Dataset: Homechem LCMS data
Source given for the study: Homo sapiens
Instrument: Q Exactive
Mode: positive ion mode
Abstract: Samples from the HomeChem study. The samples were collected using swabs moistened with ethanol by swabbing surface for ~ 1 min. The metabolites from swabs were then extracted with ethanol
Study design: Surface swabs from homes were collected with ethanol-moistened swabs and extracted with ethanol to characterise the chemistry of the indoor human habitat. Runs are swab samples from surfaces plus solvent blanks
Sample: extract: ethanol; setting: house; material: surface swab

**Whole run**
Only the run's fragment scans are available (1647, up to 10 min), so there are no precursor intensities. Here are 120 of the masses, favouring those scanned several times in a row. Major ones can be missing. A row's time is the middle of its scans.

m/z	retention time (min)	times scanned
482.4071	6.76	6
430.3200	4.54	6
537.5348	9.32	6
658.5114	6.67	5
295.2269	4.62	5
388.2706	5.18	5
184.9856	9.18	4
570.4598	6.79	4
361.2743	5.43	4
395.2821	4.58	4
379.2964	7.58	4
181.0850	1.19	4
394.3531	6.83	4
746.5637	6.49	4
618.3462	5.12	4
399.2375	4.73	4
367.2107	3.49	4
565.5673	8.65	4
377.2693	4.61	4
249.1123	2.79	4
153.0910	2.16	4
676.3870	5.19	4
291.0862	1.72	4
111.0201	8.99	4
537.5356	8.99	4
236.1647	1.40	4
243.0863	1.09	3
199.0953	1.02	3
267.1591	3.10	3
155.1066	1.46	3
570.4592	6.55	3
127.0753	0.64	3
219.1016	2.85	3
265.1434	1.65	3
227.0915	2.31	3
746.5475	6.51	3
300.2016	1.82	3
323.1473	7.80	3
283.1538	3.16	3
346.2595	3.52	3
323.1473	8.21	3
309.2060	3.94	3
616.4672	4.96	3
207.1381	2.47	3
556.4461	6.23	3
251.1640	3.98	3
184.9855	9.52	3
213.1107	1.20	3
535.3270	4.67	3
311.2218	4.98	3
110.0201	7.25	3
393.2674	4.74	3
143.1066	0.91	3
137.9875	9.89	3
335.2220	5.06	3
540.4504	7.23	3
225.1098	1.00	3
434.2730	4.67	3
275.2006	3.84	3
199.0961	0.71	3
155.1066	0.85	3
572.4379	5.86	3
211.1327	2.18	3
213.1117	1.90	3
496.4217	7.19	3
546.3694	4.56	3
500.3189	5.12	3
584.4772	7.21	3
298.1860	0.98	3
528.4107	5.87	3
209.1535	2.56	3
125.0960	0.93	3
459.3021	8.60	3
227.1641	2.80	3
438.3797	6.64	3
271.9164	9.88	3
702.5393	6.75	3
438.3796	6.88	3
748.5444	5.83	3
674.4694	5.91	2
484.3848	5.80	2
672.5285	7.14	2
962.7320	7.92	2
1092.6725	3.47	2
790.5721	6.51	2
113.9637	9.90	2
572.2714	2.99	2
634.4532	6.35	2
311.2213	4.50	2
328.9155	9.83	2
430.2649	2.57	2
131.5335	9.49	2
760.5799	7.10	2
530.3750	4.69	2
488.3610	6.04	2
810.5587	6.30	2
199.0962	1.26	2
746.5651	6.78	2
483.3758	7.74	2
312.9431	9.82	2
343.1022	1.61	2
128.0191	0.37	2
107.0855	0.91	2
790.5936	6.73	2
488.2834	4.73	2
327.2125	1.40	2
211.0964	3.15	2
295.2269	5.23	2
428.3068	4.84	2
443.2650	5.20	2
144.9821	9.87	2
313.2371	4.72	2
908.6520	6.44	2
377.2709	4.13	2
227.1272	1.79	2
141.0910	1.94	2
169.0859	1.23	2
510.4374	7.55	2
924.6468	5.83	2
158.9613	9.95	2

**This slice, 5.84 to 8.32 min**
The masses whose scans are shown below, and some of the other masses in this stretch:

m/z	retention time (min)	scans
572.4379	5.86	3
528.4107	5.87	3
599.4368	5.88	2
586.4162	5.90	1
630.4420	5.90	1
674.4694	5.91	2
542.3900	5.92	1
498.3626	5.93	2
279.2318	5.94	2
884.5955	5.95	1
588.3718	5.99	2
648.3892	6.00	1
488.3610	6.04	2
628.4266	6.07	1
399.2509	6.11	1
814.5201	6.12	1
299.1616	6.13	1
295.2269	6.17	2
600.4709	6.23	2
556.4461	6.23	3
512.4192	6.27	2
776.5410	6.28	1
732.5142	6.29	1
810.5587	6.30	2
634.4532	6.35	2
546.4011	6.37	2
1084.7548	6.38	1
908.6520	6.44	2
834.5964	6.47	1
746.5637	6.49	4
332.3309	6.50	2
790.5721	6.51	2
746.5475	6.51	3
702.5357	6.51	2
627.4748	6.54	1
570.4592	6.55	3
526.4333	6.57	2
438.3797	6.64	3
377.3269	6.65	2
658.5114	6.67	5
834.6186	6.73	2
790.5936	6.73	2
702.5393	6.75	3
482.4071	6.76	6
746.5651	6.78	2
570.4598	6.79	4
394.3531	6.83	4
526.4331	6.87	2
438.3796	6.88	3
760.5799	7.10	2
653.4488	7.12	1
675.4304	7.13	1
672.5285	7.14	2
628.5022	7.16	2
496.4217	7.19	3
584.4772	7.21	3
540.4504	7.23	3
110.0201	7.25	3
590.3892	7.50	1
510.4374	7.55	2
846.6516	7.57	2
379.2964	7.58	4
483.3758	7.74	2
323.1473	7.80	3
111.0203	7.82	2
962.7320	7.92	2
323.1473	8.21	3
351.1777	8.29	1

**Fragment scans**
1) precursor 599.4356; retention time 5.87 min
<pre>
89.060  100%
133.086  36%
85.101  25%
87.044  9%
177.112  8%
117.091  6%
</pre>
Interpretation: Assigned product ions: 133.086 C6H13O3+, 89.060 C4H9O2+, 87.044 C4H7O2+, 85.101 C6H13+. Tentatively CCCCCCCCCCOCCOCCOCCOCCOCCOCCOCCOCCOCCOCCO or a related isomer (C30H62O11, [M+H]+). Likely class: Organooxygen compounds.

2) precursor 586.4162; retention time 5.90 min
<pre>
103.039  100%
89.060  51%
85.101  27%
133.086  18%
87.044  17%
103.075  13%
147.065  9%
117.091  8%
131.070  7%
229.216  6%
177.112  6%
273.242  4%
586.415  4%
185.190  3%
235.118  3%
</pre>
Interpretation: Tentatively CCCCCCCCCCOCCOCCOCCOCCOCCOCCOCCOCCOCC(=O)O or a related isomer (C28H56O11, [M+NH4]+).

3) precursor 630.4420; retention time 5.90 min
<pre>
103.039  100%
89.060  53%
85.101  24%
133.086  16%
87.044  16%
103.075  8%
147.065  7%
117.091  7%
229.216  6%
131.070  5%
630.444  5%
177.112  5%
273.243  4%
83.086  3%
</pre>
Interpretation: Fragments: 103.039 C4H7O3+, 89.060 C4H9O2+. Tentatively CCCCCCCCCCOCCOCCOCCOCCOCCOCCOCCOCCOCCOCC(=O)O or a related isomer (C30H60O12, [M+NH4]+).

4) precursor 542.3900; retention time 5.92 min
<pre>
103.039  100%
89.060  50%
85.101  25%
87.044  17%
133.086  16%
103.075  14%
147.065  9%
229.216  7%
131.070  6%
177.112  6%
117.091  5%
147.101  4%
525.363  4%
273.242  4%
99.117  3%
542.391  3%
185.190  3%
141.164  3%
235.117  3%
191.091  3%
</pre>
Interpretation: Fragment formulas: 103.039 C4H7O3+, 89.060 C4H9O2+, 85.101 C6H13+. Tentatively CCCCCCCCCCOCCOCCOCCOCCOCCOCCOCCOCC(=O)O or a related isomer (C26H52O10, [M+NH4]+). Likely class: Carboxylic acids and derivatives.

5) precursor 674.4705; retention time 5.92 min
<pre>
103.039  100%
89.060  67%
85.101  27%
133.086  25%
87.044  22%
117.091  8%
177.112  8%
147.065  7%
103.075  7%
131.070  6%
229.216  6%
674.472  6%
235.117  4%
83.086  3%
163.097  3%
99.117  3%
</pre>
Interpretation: Assigned product ions: 133.086 C6H13O3+, 103.039 C4H7O3+, 89.060 C4H9O2+, 85.101 C6H13+. Tentatively CCCCCCCCCCOCCOCCOCCOCCOCCOCCOCCOCCOCCOCCOCC(=O)O or a related isomer (C32H64O13, [M+NH4]+).

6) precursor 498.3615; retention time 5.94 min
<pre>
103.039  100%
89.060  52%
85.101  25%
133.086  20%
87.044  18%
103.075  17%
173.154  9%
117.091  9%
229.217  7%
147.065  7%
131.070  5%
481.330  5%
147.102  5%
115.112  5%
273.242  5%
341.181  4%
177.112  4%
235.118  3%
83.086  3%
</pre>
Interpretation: Ion formula probably C24H52NO9+. A better scan would help confirm this.
Chance of each structure for C24H48O9 [M+NH4]+:
  CCCCCCCCCCOCCOCCOCCOCCOCCOCCOCC(=O)O: 0.34
  none of these: 0.66

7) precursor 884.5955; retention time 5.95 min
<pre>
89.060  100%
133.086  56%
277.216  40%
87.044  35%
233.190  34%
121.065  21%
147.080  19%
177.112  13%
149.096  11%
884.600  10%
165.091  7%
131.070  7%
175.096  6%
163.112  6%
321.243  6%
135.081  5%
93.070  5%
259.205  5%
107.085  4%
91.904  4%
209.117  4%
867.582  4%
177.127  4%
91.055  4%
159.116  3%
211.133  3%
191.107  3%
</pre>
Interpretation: Fragment formulas: 277.216 C18H29O2+, 133.086 C6H13O3+, 89.060 C4H9O2+. Tentatively CC(C)(C)CC(C)(C)c1ccc(OCCOCCOCCOCCOCCOCCOCCOCCOCCOCCOCCOCCOCCOCCOCCO)cc1 (C44H82O16, [M+NH4]+).
Chance of each structure for C44H82O16 [M+NH4]+:
  CC(C)(C)CC(C)(C)c1ccc(OCCOCCOCCOCCOCCOCCOCCOCCOCCOCCOCCOCCOCCOCCOCCO)cc1: 0.55
  none of these: 0.45

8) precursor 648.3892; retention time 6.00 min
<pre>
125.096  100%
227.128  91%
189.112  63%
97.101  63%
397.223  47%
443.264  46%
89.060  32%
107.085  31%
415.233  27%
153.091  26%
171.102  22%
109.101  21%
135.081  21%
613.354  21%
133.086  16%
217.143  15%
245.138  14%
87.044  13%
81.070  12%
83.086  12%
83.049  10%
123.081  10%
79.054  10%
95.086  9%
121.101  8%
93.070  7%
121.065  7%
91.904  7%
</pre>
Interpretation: Low-mass fragments fit 171.102 C9H15O3+, 125.096 C8H13O+, 107.085 C8H11+, 97.101 C7H13+, 89.060 C4H9O2+. Possible markers: 89.060 (polyethylene glycol unit). Formula: undetermined. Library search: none.

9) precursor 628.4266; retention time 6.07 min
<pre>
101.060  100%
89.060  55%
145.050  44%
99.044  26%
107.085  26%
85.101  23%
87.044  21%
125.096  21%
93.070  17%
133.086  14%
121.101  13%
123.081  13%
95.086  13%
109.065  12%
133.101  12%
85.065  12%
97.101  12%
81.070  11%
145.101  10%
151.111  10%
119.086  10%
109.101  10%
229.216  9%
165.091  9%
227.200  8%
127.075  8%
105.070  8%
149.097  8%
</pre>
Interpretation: Low-mass fragments fit 145.050 C6H9O4+, 107.085 C8H11+, 101.060 C5H9O2+, 99.044 C5H7O2+, 89.060 C4H9O2+. Possible markers: 89.060 (polyethylene glycol unit). Formula: undetermined. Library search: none.

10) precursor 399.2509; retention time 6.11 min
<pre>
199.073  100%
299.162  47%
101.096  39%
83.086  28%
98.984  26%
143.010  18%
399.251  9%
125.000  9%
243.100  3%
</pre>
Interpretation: Fragments: 299.162 C12H28O6P+, 199.073 C6H16O5P+. Level 2: Tri(butoxyethyl)phosphate | C18H39O7P | [M+H]+ | CCCCOCCOP(=O)(OCCOCCCC)OCCOCCCC. Belongs to Organic phosphoric acids and derivatives.

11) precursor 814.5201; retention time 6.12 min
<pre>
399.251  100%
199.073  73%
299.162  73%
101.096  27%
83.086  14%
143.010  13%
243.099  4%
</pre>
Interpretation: Elutes with scan 10, and together they fit one molecule, C18H39O7P, as [M+H]+ there and [2M+NH4]+ here. [2M+NH4]+ of C18H39O7P, probably Tri(butoxyethyl)phosphate, CCCCOCCOP(=O)(OCCOCCCC)OCCOCCCC. This ion alone may not settle the call.

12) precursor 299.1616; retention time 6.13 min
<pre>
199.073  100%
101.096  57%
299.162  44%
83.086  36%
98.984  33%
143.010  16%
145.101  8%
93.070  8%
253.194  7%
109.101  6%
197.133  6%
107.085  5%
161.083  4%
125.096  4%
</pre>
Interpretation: Fragments: 199.073 C6H16O5P+, 101.096 C6H13O+. [M+H]+ of C12H27O6P; probably Bis(2-butoxyethyl) hydrogen phosphate, CCCCOCCOP(=O)(O)OCCOCCCC or a near isomer. Likely class: Organic phosphoric acids and derivatives.
Chance of each structure for C12H27O6P [M+H]+:
  Bis(2-butoxyethyl) hydrogen phosphate, CCCCOCCOP(=O)(O)OCCOCCCC: 0.19
  none of these: 0.81

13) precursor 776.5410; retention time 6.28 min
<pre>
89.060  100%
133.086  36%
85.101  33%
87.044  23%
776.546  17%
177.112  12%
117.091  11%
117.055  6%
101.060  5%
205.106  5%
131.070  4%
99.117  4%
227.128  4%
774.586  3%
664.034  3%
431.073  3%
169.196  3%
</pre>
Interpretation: Low-mass fragments fit 133.086 C6H13O3+, 117.091 C6H13O2+, 89.060 C4H9O2+, 87.044 C4H7O2+, 85.101 C6H13+. Possible markers: 133.086 (polyethylene glycol unit), 89.060 (polyethylene glycol unit). Formula: undetermined. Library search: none.

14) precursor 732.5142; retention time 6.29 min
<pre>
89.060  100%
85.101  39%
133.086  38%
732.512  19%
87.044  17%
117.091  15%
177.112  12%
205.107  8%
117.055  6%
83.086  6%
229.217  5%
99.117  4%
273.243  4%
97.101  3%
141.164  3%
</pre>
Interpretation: Assigned ions: 89.060 C4H9O2+, 85.101 C6H13+. Ion formula probably C35H74NO14+.
Chance of each structure for C35H70O14 [M+NH4]+:
  CCCCCCCCCCOCCOCCOCCOCCOCCOCCOCCOCCOCCOCCOCCOCCC(=O)O: 0.24
  CCCCCCCCCCOCCOCCOCCOCCOCCOCCOCCOCCOCCOCCOCCOCC(=O)OC: 0.15
  none of these: 0.61

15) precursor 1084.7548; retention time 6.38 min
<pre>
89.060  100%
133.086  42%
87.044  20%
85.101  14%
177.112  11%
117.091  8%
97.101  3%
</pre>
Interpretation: Assigned product ions: 133.086 C6H13O3+, 89.060 C4H9O2+. Likely formula C52H106O21 ([M+NH4]+, ion C52H110NO21+).
Chance of each structure for C52H106O21 [M+NH4]+:
  CCCCCCCCCCCCOCCOCCOCCOCCOCCOCCOCCOCCOCCOCCOCCOCCOCCOCCOCCOCCOCCOCCOCCOCCO: 0.43
  none of these: 0.57

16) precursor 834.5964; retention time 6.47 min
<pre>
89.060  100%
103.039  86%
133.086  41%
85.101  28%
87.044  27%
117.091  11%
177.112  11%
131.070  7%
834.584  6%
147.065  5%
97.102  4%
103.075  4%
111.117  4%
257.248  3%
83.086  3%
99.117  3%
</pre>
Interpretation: Low-mass fragments fit 133.086 C6H13O3+, 103.039 C4H7O3+, 89.060 C4H9O2+, 87.044 C4H7O2+, 85.101 C6H13+. Possible markers: 133.086 (polyethylene glycol unit), 89.060 (polyethylene glycol unit). Formula: undetermined. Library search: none.

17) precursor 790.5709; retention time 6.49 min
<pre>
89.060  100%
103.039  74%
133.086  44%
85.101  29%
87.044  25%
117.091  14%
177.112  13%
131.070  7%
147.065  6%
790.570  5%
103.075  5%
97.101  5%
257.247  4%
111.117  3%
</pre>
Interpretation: Low-mass fragments fit 133.086 C6H13O3+, 103.039 C4H7O3+, 89.060 C4H9O2+, 87.044 C4H7O2+, 85.101 C6H13+. Possible markers: 133.086 (polyethylene glycol unit), 89.060 (polyethylene glycol unit). Formula: undetermined. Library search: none.

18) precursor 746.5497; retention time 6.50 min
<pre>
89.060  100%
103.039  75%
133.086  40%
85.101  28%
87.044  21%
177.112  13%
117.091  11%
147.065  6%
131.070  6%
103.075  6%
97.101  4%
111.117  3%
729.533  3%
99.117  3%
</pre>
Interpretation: Low-mass fragments fit 133.086 C6H13O3+, 103.039 C4H7O3+, 89.060 C4H9O2+, 87.044 C4H7O2+, 85.101 C6H13+. Possible markers: 133.086 (polyethylene glycol unit), 89.060 (polyethylene glycol unit). Formula: undetermined. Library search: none.

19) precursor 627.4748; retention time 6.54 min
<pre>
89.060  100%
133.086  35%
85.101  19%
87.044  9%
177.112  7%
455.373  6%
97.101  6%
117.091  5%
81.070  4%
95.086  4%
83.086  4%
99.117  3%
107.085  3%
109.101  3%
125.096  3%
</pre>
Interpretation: Low-mass fragments fit 133.086 C6H13O3+, 97.101 C7H13+, 89.060 C4H9O2+, 87.044 C4H7O2+, 85.101 C6H13+. Possible markers: 133.086 (polyethylene glycol unit), 89.060 (polyethylene glycol unit). Formula: undetermined. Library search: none.

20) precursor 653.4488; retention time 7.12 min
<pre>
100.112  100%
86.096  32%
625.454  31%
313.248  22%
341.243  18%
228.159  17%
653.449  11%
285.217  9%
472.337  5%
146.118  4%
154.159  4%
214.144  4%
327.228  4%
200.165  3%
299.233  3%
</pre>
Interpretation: Precursor loses CO to 625.454. Tentatively Sporidesmolide II, CCC(C)C1N=C(O)C(C(C)C)OC(=O)C(CC(C)C)N(C)C(=O)C(C(C)C)N=C(O)C(C(C)C)OC(=O)C(CC(C)C)N=C1O or a related isomer (C34H60N4O8, [M+H]+). Likely class: Peptidomimetics.

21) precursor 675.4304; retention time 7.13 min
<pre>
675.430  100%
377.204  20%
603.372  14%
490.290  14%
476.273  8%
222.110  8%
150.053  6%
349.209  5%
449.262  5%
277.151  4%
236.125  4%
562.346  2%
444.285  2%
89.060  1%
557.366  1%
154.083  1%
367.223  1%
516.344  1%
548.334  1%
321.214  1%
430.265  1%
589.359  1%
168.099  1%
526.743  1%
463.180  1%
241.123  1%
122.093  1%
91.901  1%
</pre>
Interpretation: Comes out with scan 20, and the two masses fit one molecule, C34H60N4O8, as [M+H]+ there and [M+Na]+ here. The ion is then C34H60N4NaO8+.

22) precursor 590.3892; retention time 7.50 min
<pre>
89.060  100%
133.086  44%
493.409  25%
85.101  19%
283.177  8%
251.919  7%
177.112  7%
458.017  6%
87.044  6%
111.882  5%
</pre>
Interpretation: Ion formula probably C30H56NO10+.

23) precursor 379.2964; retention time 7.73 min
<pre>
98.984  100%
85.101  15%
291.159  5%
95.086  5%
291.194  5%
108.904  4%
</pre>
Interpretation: Assigned product ions: 98.984 H4O4P+, 95.086 C7H11+, 85.101 C6H13+. Ion formula probably C20H44O4P+. Likely class: Organic phosphoric acids and derivatives.
Chance of each structure for C20H43O4P [M+H]+:
  didecyl hydrogen phosphate, CCCCCCCCCCOP(=O)(O)OCCCCCCCCCC: 0.08
  bis(3,7-dimethyloctyl) hydrogen phosphate, CC(C)CCCC(C)CCOP(=O)(O)OCCC(C)CCCC(C)C: 0.03
  none of these: 0.89

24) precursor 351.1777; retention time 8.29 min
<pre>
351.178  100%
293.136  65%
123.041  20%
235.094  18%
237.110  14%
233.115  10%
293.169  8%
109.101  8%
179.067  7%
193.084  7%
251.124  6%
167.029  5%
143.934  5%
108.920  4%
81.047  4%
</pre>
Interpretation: Fragment formulas: 293.136 C14H22NaO5+, 235.094 C11H16NaO4+, 123.041 C5H8NaO2+. Likely formula C17H28O6 ([M+Na]+, ion C17H28NaO6+).

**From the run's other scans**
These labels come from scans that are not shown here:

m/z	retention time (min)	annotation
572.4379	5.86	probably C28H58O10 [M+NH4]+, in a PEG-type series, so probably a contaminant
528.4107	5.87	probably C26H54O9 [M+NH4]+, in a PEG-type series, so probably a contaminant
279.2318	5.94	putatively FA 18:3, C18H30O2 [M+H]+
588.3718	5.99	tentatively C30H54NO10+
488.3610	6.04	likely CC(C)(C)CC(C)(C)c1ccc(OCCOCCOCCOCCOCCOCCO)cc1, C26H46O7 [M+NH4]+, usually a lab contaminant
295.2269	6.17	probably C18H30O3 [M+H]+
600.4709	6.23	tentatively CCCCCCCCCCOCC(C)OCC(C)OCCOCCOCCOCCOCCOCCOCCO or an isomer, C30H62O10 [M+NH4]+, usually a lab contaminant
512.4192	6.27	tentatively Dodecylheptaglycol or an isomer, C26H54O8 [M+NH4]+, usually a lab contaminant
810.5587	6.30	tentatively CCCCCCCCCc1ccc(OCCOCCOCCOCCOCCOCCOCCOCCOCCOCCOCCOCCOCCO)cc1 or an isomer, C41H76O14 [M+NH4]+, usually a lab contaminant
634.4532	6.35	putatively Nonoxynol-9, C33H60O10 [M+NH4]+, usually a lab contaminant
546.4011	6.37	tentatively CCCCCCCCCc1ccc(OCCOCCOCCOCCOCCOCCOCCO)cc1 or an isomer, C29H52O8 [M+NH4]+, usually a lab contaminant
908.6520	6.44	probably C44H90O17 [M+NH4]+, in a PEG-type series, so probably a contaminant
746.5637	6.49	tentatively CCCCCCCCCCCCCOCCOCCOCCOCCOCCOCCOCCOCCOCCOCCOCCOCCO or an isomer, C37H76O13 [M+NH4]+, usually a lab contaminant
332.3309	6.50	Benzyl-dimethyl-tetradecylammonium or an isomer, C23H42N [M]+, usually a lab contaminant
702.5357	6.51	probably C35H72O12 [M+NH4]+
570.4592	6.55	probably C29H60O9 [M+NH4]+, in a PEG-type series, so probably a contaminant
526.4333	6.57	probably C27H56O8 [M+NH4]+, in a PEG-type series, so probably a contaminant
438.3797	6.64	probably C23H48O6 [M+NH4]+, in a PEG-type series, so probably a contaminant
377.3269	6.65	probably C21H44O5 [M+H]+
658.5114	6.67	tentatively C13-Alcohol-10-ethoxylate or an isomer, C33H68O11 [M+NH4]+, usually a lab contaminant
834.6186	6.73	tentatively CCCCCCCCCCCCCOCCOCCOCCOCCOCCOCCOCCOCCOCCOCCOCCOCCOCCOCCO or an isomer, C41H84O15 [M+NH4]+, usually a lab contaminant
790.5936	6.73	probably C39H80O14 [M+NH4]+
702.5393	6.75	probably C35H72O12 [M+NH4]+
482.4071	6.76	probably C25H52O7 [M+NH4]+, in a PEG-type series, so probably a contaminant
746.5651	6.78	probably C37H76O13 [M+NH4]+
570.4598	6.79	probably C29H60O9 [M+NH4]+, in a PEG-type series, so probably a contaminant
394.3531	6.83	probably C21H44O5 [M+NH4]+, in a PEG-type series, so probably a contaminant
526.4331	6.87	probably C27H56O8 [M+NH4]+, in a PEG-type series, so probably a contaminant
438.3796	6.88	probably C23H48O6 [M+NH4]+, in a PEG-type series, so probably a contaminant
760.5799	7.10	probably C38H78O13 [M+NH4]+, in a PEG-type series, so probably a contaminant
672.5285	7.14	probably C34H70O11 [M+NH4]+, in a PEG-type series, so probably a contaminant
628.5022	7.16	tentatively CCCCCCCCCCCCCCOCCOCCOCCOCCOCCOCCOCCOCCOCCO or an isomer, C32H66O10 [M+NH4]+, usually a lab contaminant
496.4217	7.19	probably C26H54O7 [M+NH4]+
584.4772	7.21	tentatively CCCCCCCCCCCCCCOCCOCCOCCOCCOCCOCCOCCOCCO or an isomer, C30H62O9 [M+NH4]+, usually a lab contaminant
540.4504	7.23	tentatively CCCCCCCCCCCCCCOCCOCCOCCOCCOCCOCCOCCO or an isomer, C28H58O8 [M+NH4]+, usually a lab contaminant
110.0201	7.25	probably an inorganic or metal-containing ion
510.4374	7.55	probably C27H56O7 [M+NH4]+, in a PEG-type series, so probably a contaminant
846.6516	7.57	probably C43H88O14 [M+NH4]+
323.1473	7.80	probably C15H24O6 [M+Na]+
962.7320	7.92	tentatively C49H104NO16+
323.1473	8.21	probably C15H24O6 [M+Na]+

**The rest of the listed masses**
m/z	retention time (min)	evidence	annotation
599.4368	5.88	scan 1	tentatively CCCCCCCCCCOCCOCCOCCOCCOCCOCCOCCOCCOCCOCCO or an isomer, C30H62O11 [M+H]+, usually a lab contaminant
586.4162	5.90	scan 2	tentatively CCCCCCCCCCOCCOCCOCCOCCOCCOCCOCCOCCOCC(=O)O or an isomer, C28H56O11 [M+NH4]+, usually a lab contaminant
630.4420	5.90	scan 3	tentatively CCCCCCCCCCOCCOCCOCCOCCOCCOCCOCCOCCOCCOCC(=O)O or an isomer, C30H60O12 [M+NH4]+, usually a lab contaminant
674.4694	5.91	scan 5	tentatively CCCCCCCCCCOCCOCCOCCOCCOCCOCCOCCOCCOCCOCCOCC(=O)O or an isomer, C32H64O13 [M+NH4]+, usually a lab contaminant
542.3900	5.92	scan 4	tentatively CCCCCCCCCCOCCOCCOCCOCCOCCOCCOCCOCC(=O)O or an isomer, C26H52O10 [M+NH4]+, usually a lab contaminant
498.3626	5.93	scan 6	tentatively C24H52NO9+, in a PEG-type series, so probably a contaminant
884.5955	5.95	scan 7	tentatively CC(C)(C)CC(C)(C)c1ccc(OCCOCCOCCOCCOCCOCCOCCOCCOCCOCCOCCOCCOCCOCCOCCO)cc1, C44H82O16 [M+NH4]+, usually a lab contaminant
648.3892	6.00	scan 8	unknown
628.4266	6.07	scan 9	unknown
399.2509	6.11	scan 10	putatively Tri(butoxyethyl)phosphate, C18H39O7P [M+H]+, usually a lab contaminant
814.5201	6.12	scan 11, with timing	probably [2M+NH4]+ of the molecule that gives 399.2509 (putatively Tri(butoxyethyl)phosphate), usually a lab contaminant
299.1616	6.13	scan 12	likely Bis(2-butoxyethyl) hydrogen phosphate or an isomer, C12H27O6P [M+H]+, usually a lab contaminant
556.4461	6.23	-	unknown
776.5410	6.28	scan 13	unknown
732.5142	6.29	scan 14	tentatively C35H74NO14+
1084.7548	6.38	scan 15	probably C52H106O21 [M+NH4]+, in a PEG-type series, so probably a contaminant
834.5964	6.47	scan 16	unknown
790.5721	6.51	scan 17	unknown
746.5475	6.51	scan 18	unknown
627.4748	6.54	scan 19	unknown
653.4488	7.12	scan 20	tentatively Sporidesmolide II or an isomer, C34H60N4O8 [M+H]+
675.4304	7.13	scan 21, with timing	probably [M+Na]+ of the molecule that gives 653.4488 (tentatively Sporidesmolide II or an isomer)
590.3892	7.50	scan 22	tentatively C30H56NO10+
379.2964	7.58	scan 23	tentatively C20H44O4P+
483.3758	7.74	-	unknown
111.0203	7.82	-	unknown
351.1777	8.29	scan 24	probably C17H28O6 [M+Na]+

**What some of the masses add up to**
- At 6.11 min, 2 masses probably come from one molecule, putatively Tri(butoxyethyl)phosphate (C18H39O7P), usually a lab contaminant: 399.2509 [M+H]+ and 814.5201 [2M+NH4]+.
- At 7.12 min, 2 masses probably come from one molecule, tentatively Sporidesmolide II or an isomer (C34H60N4O8): 653.4488 [M+H]+ and 675.4304 [M+Na]+.